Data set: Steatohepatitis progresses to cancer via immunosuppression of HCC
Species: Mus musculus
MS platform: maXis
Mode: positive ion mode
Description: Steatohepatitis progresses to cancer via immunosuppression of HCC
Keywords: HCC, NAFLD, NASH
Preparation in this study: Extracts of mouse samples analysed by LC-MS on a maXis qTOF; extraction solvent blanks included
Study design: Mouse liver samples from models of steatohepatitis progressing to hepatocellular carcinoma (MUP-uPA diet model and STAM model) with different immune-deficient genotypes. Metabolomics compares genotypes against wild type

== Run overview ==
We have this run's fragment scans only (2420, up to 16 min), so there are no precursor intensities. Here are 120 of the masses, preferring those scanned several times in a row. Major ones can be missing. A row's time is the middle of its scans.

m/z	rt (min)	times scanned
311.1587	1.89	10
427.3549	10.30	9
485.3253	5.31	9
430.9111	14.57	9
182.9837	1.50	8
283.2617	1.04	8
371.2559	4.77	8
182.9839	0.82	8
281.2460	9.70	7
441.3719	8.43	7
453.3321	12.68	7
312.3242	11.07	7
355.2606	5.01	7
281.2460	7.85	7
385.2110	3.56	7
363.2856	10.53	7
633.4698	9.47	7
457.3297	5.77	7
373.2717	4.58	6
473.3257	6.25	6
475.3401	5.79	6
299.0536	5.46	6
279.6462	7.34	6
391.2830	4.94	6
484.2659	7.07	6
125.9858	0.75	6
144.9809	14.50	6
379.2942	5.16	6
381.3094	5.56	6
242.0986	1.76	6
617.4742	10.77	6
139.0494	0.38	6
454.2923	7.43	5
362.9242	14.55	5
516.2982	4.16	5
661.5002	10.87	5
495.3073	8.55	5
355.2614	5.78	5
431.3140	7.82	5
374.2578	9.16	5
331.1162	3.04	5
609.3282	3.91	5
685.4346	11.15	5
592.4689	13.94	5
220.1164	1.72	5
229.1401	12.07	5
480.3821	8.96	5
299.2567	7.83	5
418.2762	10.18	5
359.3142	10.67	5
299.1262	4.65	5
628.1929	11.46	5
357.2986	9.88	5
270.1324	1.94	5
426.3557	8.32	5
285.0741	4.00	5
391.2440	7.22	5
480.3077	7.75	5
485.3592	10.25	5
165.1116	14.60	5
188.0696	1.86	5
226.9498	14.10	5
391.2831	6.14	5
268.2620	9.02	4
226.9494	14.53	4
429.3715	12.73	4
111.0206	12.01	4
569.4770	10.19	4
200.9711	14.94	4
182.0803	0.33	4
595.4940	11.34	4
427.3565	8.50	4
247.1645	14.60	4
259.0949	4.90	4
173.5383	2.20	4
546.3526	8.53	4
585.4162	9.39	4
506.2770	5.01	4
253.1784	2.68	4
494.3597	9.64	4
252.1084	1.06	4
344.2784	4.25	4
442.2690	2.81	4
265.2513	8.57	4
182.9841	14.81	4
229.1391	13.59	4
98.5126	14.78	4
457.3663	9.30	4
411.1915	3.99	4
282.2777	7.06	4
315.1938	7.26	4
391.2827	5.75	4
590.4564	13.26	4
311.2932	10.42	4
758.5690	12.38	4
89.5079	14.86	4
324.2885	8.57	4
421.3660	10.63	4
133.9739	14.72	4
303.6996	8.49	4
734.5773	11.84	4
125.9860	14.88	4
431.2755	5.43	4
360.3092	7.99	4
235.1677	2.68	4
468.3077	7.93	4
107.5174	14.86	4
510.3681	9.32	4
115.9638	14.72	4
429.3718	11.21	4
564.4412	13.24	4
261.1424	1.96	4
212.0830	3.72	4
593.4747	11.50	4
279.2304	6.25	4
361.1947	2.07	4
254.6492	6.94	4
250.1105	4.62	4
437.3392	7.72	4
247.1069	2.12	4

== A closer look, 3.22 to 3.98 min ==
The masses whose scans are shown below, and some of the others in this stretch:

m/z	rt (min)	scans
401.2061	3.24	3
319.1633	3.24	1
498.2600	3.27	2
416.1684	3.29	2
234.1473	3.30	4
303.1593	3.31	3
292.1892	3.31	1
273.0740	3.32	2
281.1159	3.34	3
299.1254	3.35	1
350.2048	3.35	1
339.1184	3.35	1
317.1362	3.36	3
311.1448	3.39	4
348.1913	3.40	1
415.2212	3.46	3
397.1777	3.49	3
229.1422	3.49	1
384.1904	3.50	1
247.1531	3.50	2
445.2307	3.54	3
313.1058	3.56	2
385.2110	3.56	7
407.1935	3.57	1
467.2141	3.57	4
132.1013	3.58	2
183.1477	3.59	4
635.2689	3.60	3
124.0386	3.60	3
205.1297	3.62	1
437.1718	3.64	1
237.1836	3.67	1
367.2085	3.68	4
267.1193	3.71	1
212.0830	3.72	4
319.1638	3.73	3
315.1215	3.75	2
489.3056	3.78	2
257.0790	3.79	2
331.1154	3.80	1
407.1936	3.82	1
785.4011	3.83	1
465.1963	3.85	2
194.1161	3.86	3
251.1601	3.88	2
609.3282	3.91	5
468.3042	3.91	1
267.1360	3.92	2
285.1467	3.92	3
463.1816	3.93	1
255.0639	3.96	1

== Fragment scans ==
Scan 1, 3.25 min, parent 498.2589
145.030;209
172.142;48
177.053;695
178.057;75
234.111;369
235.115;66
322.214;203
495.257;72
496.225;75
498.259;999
Likely formula C27H35N3O6 ([M+H]+, ion C27H36N3O6+). Estimated probability 0.93.
Peak formulas, by exact mass: m/z 172.142 C8H18N3O+ | m/z 177.053 C10H9O3+ | m/z 234.111 C13H16NO3+ | m/z 322.214 C22H28NO+ (C5H8N2O5 lost) | m/z 498.259 C27H36N3O6+ (precursor)

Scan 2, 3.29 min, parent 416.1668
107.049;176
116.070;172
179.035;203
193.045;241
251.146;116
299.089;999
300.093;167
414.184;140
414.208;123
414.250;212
Best ion formula, uncertain: C22H26NO7+. A better scan would help confirm this. Estimated probability 0.58.
Peak formulas, by exact mass: m/z 107.049 C7H7O+ | m/z 116.070 C5H10NO2+ | m/z 299.089 C17H15O5+ (C5H11NO2 lost)

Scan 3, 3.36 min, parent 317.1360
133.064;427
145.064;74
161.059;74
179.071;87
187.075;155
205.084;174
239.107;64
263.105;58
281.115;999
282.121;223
Likely formula C18H20O5 ([M+H]+, ion C18H21O5+). Estimated probability 0.97.
Peak formulas, by exact mass: m/z 133.064 C9H9O+ (C9H12O4 lost) | m/z 145.064 C10H9O+ (C8H12O4 lost) | m/z 161.059 C10H9O2+ (C8H12O3 lost) | m/z 187.075 C12H11O2+ (C6H10O3 lost) | m/z 205.084 C12H13O3+ (C6H8O2 lost) | m/z 239.107 C16H15O2+ (C2H6O3 lost) | m/z 263.105 C18H15O2+ (3 H2O lost) | m/z 281.115 C18H17O3+ (2 H2O lost)

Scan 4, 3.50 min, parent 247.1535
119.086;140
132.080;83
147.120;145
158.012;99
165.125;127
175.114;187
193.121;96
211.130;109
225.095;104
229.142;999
Best ion formula, uncertain: C12H23O5+. A better scan would help confirm this. Estimated probability 0.80.
Peak formulas, by exact mass: m/z 193.121 C12H17O2+ (3 H2O lost) | m/z 229.142 C12H21O4+ (H2O lost)

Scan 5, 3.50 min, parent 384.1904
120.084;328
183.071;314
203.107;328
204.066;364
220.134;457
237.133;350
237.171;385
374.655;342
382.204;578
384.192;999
Best ion formula, uncertain: C21H26N3O4+. Another ion of the same compound would help confirm this.

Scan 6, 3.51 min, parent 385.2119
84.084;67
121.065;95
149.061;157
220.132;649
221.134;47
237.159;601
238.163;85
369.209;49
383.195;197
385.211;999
Best ion formula, uncertain: C22H29N2O4+. Estimated probability 0.83.
Peak formulas, by exact mass: m/z 121.065 C8H9O+ | m/z 220.132 C13H18NO2+ (C9H11NO2 lost) | m/z 237.159 C13H21N2O2+ (C9H8O2 lost) | m/z 385.211 C22H29N2O4+ (precursor)

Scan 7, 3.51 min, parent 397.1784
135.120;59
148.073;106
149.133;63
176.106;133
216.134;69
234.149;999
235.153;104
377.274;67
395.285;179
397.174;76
Best ion formula, uncertain: C19H29N2O5S+. A better scan would help confirm this. Estimated probability 0.79.
Peak formulas, by exact mass: m/z 149.133 C11H17+ | m/z 176.106 C11H14NO+ | m/z 234.149 C14H20NO2+ (C5H9NO3S lost) | m/z 397.174 C19H29N2O5S+ (precursor)

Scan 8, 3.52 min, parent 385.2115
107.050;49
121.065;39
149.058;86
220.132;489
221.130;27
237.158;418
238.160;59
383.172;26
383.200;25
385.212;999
Best ion formula, uncertain: C22H29N2O4+. A better scan would help confirm this. Estimated probability 0.85.
Peak formulas, by exact mass: m/z 121.065 C8H9O+ | m/z 149.058 C9H9O2+ | m/z 220.132 C13H18NO2+ (C9H11NO2 lost) | m/z 221.130 C17H17+ (C5H12N2O4 lost) | m/z 237.158 C13H21N2O2+ (C9H8O2 lost) | m/z 385.212 C22H29N2O4+ (precursor)

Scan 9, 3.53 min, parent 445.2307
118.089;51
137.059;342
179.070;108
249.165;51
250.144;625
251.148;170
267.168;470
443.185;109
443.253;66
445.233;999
Likely formula C24H32N2O6 ([M+H]+, ion C24H33N2O6+). Estimated probability 0.82.
Ranked candidates for C24H32N2O6 [M+H]+: JBIR-94, COc1cc(CCC(=O)NCCCCNC(=O)CCc2ccc(O)c(OC)c2)ccc1O: 0.40 | other: 0.60
Peak formulas, by exact mass: m/z 137.059 C8H9O2+ | m/z 179.070 C10H11O3+ | m/z 250.144 C17H18N2+• | m/z 267.168 C14H23N2O3+ (C10H10O3 lost) | m/z 445.233 C24H33N2O6+ (precursor)

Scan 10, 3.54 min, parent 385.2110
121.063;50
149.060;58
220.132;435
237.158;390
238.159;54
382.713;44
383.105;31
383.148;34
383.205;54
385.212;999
Best ion formula, uncertain: C22H29N2O4+. Estimated probability 0.87.
Peak formulas, by exact mass: m/z 220.132 C13H18NO2+ (C9H11NO2 lost) | m/z 237.158 C13H21N2O2+ (C9H8O2 lost) | m/z 385.212 C22H29N2O4+ (precursor)

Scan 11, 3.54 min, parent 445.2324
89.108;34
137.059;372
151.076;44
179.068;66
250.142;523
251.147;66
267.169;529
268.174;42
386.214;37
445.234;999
[M+H]+ of C24H32N2O6; best candidate, uncertain: JBIR-94, COc1cc(CCC(=O)NCCCCNC(=O)CCc2ccc(O)c(OC)c2)ccc1O. Estimated probability 0.51. Likely class: Phenols.
Ranked candidates for C24H32N2O6 [M+H]+: JBIR-94, COc1cc(CCC(=O)NCCCCNC(=O)CCc2ccc(O)c(OC)c2)ccc1O: 0.51 | other: 0.49
Peak formulas, by exact mass: m/z 137.059 C8H9O2+ | m/z 179.068 C10H11O3+ | m/z 250.142 C14H20NO3+ (C10H13NO3 lost) | m/z 267.169 C14H23N2O3+ (C10H10O3 lost) | m/z 445.234 C24H33N2O6+ (precursor)

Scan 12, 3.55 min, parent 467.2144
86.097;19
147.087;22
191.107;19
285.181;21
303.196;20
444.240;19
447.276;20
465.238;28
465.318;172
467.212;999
Elutes with scan 11, and the two masses fit one molecule, C24H32N2O6, as [M+H]+ there and [M+Na]+ here. So this ion is probably C24H32N2NaO6+.

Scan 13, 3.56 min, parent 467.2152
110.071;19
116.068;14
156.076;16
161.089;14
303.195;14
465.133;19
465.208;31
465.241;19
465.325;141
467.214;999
Elutes with scan 11, and the two masses fit one molecule, C24H32N2O6, as [M+H]+ there and [M+Na]+ here. The ion is then C24H32N2NaO6+.

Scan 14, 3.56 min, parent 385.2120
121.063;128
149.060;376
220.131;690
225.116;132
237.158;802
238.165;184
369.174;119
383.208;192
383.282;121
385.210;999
Best ion formula, uncertain: C22H29N2O4+. Estimated probability 0.83.
Peak formulas, by exact mass: m/z 121.063 C8H9O+ | m/z 149.060 C9H9O2+ | m/z 220.131 C13H18NO2+ (C9H11NO2 lost) | m/z 237.158 C13H21N2O2+ (C9H8O2 lost) | m/z 238.165 C13H22N2O2+• | m/z 385.210 C22H29N2O4+ (precursor)

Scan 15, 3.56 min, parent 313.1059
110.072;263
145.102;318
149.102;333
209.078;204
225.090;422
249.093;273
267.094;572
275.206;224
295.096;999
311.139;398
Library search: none. No confident formula.

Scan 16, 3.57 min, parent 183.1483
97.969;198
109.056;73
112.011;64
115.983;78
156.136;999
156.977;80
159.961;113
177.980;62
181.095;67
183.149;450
The ion is C10H19N2O+. A better scan would help confirm this. Much of the strong signal is not assigned to this ion.

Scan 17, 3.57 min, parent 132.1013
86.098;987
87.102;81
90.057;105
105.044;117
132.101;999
The ion is C6H14NO2+. A better scan would help confirm this.

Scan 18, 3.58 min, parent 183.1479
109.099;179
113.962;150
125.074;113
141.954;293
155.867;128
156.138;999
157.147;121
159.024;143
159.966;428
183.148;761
The ion is C10H19N2O+. A better scan would help confirm this.

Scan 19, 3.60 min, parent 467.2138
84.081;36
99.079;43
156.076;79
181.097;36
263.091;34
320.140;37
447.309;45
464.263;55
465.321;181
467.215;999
Appears at about the same time as scan 11, and the two masses fit one molecule, C24H32N2O6, as [M+H]+ there and [M+Na]+ here. The ion is then C24H32N2NaO6+.

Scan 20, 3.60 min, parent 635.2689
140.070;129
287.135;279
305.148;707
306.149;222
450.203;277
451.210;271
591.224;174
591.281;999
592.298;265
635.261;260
Likely formula C33H38N4O9 ([M+H]+, ion C33H39N4O9+). Estimated probability 0.81.
Ranked candidates for C33H38N4O9 [M+H]+: CCC1=C(C(=O)O)C(=CC2=NC(=Cc3[nH]c(CC4NC(=O)C(C)=C4C(C)O)c(C)c3CCC(=O)O)C(CCC(=O)O)=C2C)NC1=O (in silico): 0.07 | C=CC1=C(C)C(Cc2[nH]c(C3c4[nH]c(CC5NC(=O)C(C)=C5C(O)CO)c(C)c4C(=O)C3C(=O)O)c(CCC(=O)O)c2C)NC1=O (in silico): 0.03 | other: 0.90
Peak formulas, by exact mass: m/z 140.070 C7H10NO2+ | m/z 305.148 C16H21N2O4+ | m/z 450.203 C30H28NO3+ (C3H11N3O6 lost) | m/z 591.281 C32H39N4O7+ (CO2 lost) | m/z 635.261 C33H39N4O9+ (precursor)

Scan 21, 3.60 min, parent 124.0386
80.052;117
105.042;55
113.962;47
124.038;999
Best ion formula, uncertain: C6H6NO2+.

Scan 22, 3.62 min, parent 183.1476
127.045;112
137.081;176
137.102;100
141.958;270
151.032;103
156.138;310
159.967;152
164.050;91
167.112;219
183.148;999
The ion is C10H19N2O+. A better scan would help confirm this.

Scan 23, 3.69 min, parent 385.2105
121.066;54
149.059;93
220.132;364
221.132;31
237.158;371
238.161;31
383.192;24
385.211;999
The ion is C22H29N2O4+. Estimated probability 0.99.
Peak formulas, by exact mass: m/z 149.059 C9H9O2+ | m/z 220.132 C13H18NO2+ (C9H11NO2 lost) | m/z 221.132 C17H17+ (C5H12N2O4 lost) | m/z 237.158 C13H21N2O2+ (C9H8O2 lost) | m/z 385.211 C22H29N2O4+ (precursor)

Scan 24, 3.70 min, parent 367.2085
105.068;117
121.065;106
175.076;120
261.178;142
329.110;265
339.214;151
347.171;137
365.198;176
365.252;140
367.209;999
Best ion formula, uncertain: C20H31O6+. A better scan would help confirm this.

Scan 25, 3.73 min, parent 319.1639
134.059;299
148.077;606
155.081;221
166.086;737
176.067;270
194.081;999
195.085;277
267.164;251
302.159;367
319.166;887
Likely formula C17H22N2O4 ([M+H]+, ion C17H23N2O4+).

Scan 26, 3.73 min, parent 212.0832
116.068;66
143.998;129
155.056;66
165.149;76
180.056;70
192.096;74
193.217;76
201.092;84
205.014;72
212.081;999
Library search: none. No confident formula. Losses from the precursor: CH4O to 180.056.

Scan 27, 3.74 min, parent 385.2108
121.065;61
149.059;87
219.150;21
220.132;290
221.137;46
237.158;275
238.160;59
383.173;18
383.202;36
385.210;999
Best ion formula, uncertain: C22H29N2O4+. A better scan would help confirm this. Estimated probability 0.82.
Peak formulas, by exact mass: m/z 121.065 C8H9O+ | m/z 149.059 C9H9O2+ | m/z 220.132 C13H18NO2+ (C9H11NO2 lost) | m/z 237.158 C13H21N2O2+ (C9H8O2 lost) | m/z 385.210 C22H29N2O4+ (precursor)

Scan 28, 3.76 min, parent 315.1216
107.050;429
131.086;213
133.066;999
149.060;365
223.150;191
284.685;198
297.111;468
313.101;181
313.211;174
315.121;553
Likely formula C18H18O5 ([M+H]+, ion C18H19O5+).

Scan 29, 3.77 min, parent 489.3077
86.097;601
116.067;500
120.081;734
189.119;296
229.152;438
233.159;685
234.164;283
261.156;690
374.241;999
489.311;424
Best ion formula, uncertain: C26H41N4O5+. A better scan would help confirm this. Estimated probability 0.88.
Peak formulas, by exact mass: m/z 86.097 C5H12N+ | m/z 120.081 C8H10N+ | m/z 229.152 C11H21N2O3+ | m/z 233.159 C9H21N4O3+ | m/z 374.241 C21H32N3O3+ (C5H9NO2 lost)

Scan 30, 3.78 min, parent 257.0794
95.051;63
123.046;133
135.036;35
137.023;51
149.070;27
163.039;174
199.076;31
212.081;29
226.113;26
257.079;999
The ion is C15H13O4+.

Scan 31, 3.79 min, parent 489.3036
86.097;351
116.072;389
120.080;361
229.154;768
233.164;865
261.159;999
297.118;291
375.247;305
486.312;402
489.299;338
Best ion formula, uncertain: C26H41N4O5+. Estimated probability 0.65.
Peak formulas, by exact mass: m/z 86.097 C5H12N+ | m/z 120.080 C8H10N+ | m/z 229.154 C11H21N2O3+ | m/z 233.164 C14H21N2O+ | m/z 261.159 C15H21N2O2+ | m/z 297.118 C12H17N4O5+ (C14H24 lost) | m/z 375.247 C21H33N3O3+• | m/z 489.299 C26H41N4O5+ (precursor)

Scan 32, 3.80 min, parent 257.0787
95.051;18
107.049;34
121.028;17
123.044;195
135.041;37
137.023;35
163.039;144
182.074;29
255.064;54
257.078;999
Tentatively Dihydrodaidzein, O=C1c2ccc(O)cc2OCC1c1ccc(O)cc1 or a related isomer (C15H12O4, [M+H]+). A better scan would help confirm this. Estimated probability 0.54.
Ranked candidates for C15H12O4 [M+H]+: Dihydrodaidzein, O=C1c2ccc(O)cc2OCC1c1ccc(O)cc1: 0.35 | 6-hydroxy-3-(4-hydroxyphenyl)-2,3-dihydrochromen-4-one, O=C1c2cc(O)ccc2OCC1c1ccc(O)cc1: 0.05 | Demethyl medicarpin, Oc1ccc2c(c1)OC1c3ccc(O)cc3OCC21: 0.04 | other: 0.56
Peak formulas, by exact mass: m/z 107.049 C7H7O+ (C8H6O3 lost) | m/z 121.028 C7H5O2+ (C8H8O2 lost) | m/z 123.044 C7H7O2+ (C8H6O2 lost) | m/z 137.023 C7H5O3+ (C8H8O lost) | m/z 163.039 C9H7O3+ (C6H6O lost) | m/z 257.078 C15H13O4+ (precursor)

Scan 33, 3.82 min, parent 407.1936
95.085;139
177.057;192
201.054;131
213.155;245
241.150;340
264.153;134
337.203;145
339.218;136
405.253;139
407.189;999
Best ion formula, uncertain: C22H28N2NaO4+. Another ion of the same compound would help confirm this.

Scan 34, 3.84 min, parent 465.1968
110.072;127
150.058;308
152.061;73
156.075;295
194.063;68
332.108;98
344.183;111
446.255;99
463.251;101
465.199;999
Best ion formula, uncertain: C24H30N2NaO6+. Another ion of the same compound would help confirm this.

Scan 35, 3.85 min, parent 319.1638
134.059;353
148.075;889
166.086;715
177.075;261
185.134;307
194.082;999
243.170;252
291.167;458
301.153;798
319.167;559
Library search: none. Candidate ion formulas, none certain: C17H23N2O4+, score 0.80. The first would be C17H22N2O4 as [M+H]+. If C17H23N2O4+: fragments: 301.153 C17H21N2O3+, 291.167 C16H23N2O3+, 166.086 C9H12NO2+, 148.075 C9H10NO+, 134.059 C8H8NO+. Losses from the precursor: H2O to 301.153, CO to 291.167.

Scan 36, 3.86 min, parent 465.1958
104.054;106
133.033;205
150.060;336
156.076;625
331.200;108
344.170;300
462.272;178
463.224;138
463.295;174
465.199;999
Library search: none. No confident formula.

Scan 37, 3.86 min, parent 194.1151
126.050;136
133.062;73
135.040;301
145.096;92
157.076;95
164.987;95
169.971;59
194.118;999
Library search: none. No confident formula. Losses from the precursor: C3H9N to 135.040.

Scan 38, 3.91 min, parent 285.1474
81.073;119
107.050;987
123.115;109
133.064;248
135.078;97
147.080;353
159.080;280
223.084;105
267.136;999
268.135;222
The ion is C18H21O3+. Estimated probability 1.00.
Ranked candidates: Enterodiol, OCC(Cc1cccc(O)c1)C(CO)Cc1cccc(O)c1 as [M+H-H2O]+: 0.25 | Oc1cccc(CC2COCC2Cc2cccc(O)c2)c1 as [M+H]+: 0.04 | 16-Ketoestrone, CC12CCC3c4ccc(O)cc4CCC3C1CC(=O)C2=O as [M+H]+: 0.03 | other: 0.68
Peak formulas, by exact mass: m/z 123.115 C9H15+ (C9H6O3 lost) | m/z 133.064 C9H9O+ (C9H12O2 lost) | m/z 147.080 C10H11O+ (C8H10O2 lost) | m/z 159.080 C11H11O+ (C7H10O2 lost) | m/z 267.136 C18H19O2+ (H2O lost)

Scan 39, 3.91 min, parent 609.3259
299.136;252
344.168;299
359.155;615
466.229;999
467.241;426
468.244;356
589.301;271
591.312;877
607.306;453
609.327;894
Likely formula C33H44N4O7 ([M+H]+, ion C33H45N4O7+). Estimated probability 0.94. Likely class: Tetrapyrroles and derivatives.
Peak formulas, by exact mass: m/z 299.136 C17H19N2O3+ | m/z 344.168 C16H26NO7+ | m/z 359.155 C14H23N4O7+ | m/z 466.229 C26H32N3O5+ (C7H13NO2 lost) | m/z 467.241 C28H35O6+ (C5H10N4O lost) | m/z 468.244 C26H34N3O5+ (C7H11NO2 lost) | m/z 591.312 C33H43N4O6+ (H2O lost) | m/z 609.327 C33H45N4O7+ (precursor)

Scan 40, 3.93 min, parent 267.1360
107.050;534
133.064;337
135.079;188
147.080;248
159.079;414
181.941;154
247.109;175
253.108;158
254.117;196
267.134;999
Best ion formula, uncertain: C18H19O2+.

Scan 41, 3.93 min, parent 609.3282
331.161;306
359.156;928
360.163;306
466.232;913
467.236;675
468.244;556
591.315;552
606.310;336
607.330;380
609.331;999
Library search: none. Candidate ion formulas, none certain: C36H46N2NaO5+, score 0.14. Losses from the precursor: H2O to 591.315.

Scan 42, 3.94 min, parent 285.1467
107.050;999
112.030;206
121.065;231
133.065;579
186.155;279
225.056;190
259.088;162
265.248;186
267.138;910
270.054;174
The ion is C18H21O3+.

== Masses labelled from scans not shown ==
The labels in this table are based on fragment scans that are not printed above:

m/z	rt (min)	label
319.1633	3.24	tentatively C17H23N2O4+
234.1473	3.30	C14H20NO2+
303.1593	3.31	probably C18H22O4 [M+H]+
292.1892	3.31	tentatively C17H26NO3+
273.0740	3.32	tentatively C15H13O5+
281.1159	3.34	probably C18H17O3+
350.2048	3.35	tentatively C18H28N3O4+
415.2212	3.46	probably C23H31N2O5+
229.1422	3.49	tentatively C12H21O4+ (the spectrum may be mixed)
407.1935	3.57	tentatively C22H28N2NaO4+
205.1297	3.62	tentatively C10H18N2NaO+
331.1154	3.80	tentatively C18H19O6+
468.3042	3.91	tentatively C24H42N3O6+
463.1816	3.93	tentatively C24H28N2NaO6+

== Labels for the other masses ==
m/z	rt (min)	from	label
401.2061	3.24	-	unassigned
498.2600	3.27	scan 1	probably C27H35N3O6 [M+H]+
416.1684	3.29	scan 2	tentatively C22H26NO7+
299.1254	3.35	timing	probably [M+H-H2O]+ of the molecule that gives 317.1362 (C18H20O5)
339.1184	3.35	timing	probably [M+Na]+ of the molecule that gives 317.1362 (C18H20O5)
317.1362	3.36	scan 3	probably C18H20O5 [M+H]+
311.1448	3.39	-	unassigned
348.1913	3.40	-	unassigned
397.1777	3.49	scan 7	tentatively C19H29N2O5S+
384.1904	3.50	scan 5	tentatively C21H26N3O4+
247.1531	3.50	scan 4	tentatively C12H23O5+
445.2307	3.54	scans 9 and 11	tentatively JBIR-94, C24H32N2O6 [M+H]+
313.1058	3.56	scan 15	unassigned
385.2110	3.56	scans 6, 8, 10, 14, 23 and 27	tentatively C22H29N2O4+
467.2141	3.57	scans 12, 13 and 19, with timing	probably [M+Na]+ of the molecule that gives 445.2307 (tentatively JBIR-94)
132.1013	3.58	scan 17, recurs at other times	probably C6H14NO2+ (perhaps background, or a peak's tail)
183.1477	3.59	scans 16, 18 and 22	probably C10H19N2O+ (the spectrum may be mixed)
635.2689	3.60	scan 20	probably C33H38N4O9 [M+H]+
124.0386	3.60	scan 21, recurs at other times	tentatively C6H6NO2+ (perhaps background, or a peak's tail)
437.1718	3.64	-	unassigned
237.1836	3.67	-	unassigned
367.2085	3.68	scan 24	tentatively C20H31O6+
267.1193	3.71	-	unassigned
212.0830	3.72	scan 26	unassigned
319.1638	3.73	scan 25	probably C17H22N2O4 [M+H]+
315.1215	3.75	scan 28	probably C18H18O5 [M+H]+
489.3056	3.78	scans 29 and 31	tentatively C26H41N4O5+
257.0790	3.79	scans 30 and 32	tentatively Dihydrodaidzein or an isomer, C15H12O4 [M+H]+
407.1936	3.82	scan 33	tentatively C22H28N2NaO4+
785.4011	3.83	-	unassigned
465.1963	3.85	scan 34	tentatively C24H30N2NaO6+
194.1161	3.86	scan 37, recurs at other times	unassigned (perhaps background, or a peak's tail)
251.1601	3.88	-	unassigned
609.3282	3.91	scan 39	probably C33H44N4O7 [M+H]+
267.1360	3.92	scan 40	tentatively C18H19O2+
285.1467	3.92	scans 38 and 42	C18H21O3+
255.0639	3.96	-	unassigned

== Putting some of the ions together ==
- At 3.36 min, 3 masses probably come from one molecule, C18H20O5: 317.1362 [M+H]+, 339.1184 [M+Na]+ and 299.1254 [M+H-H2O]+.
- At 3.54 min, 2 masses probably come from one molecule, tentatively JBIR-94 (C24H32N2O6): 445.2307 [M+H]+ and 467.2141 [M+Na]+.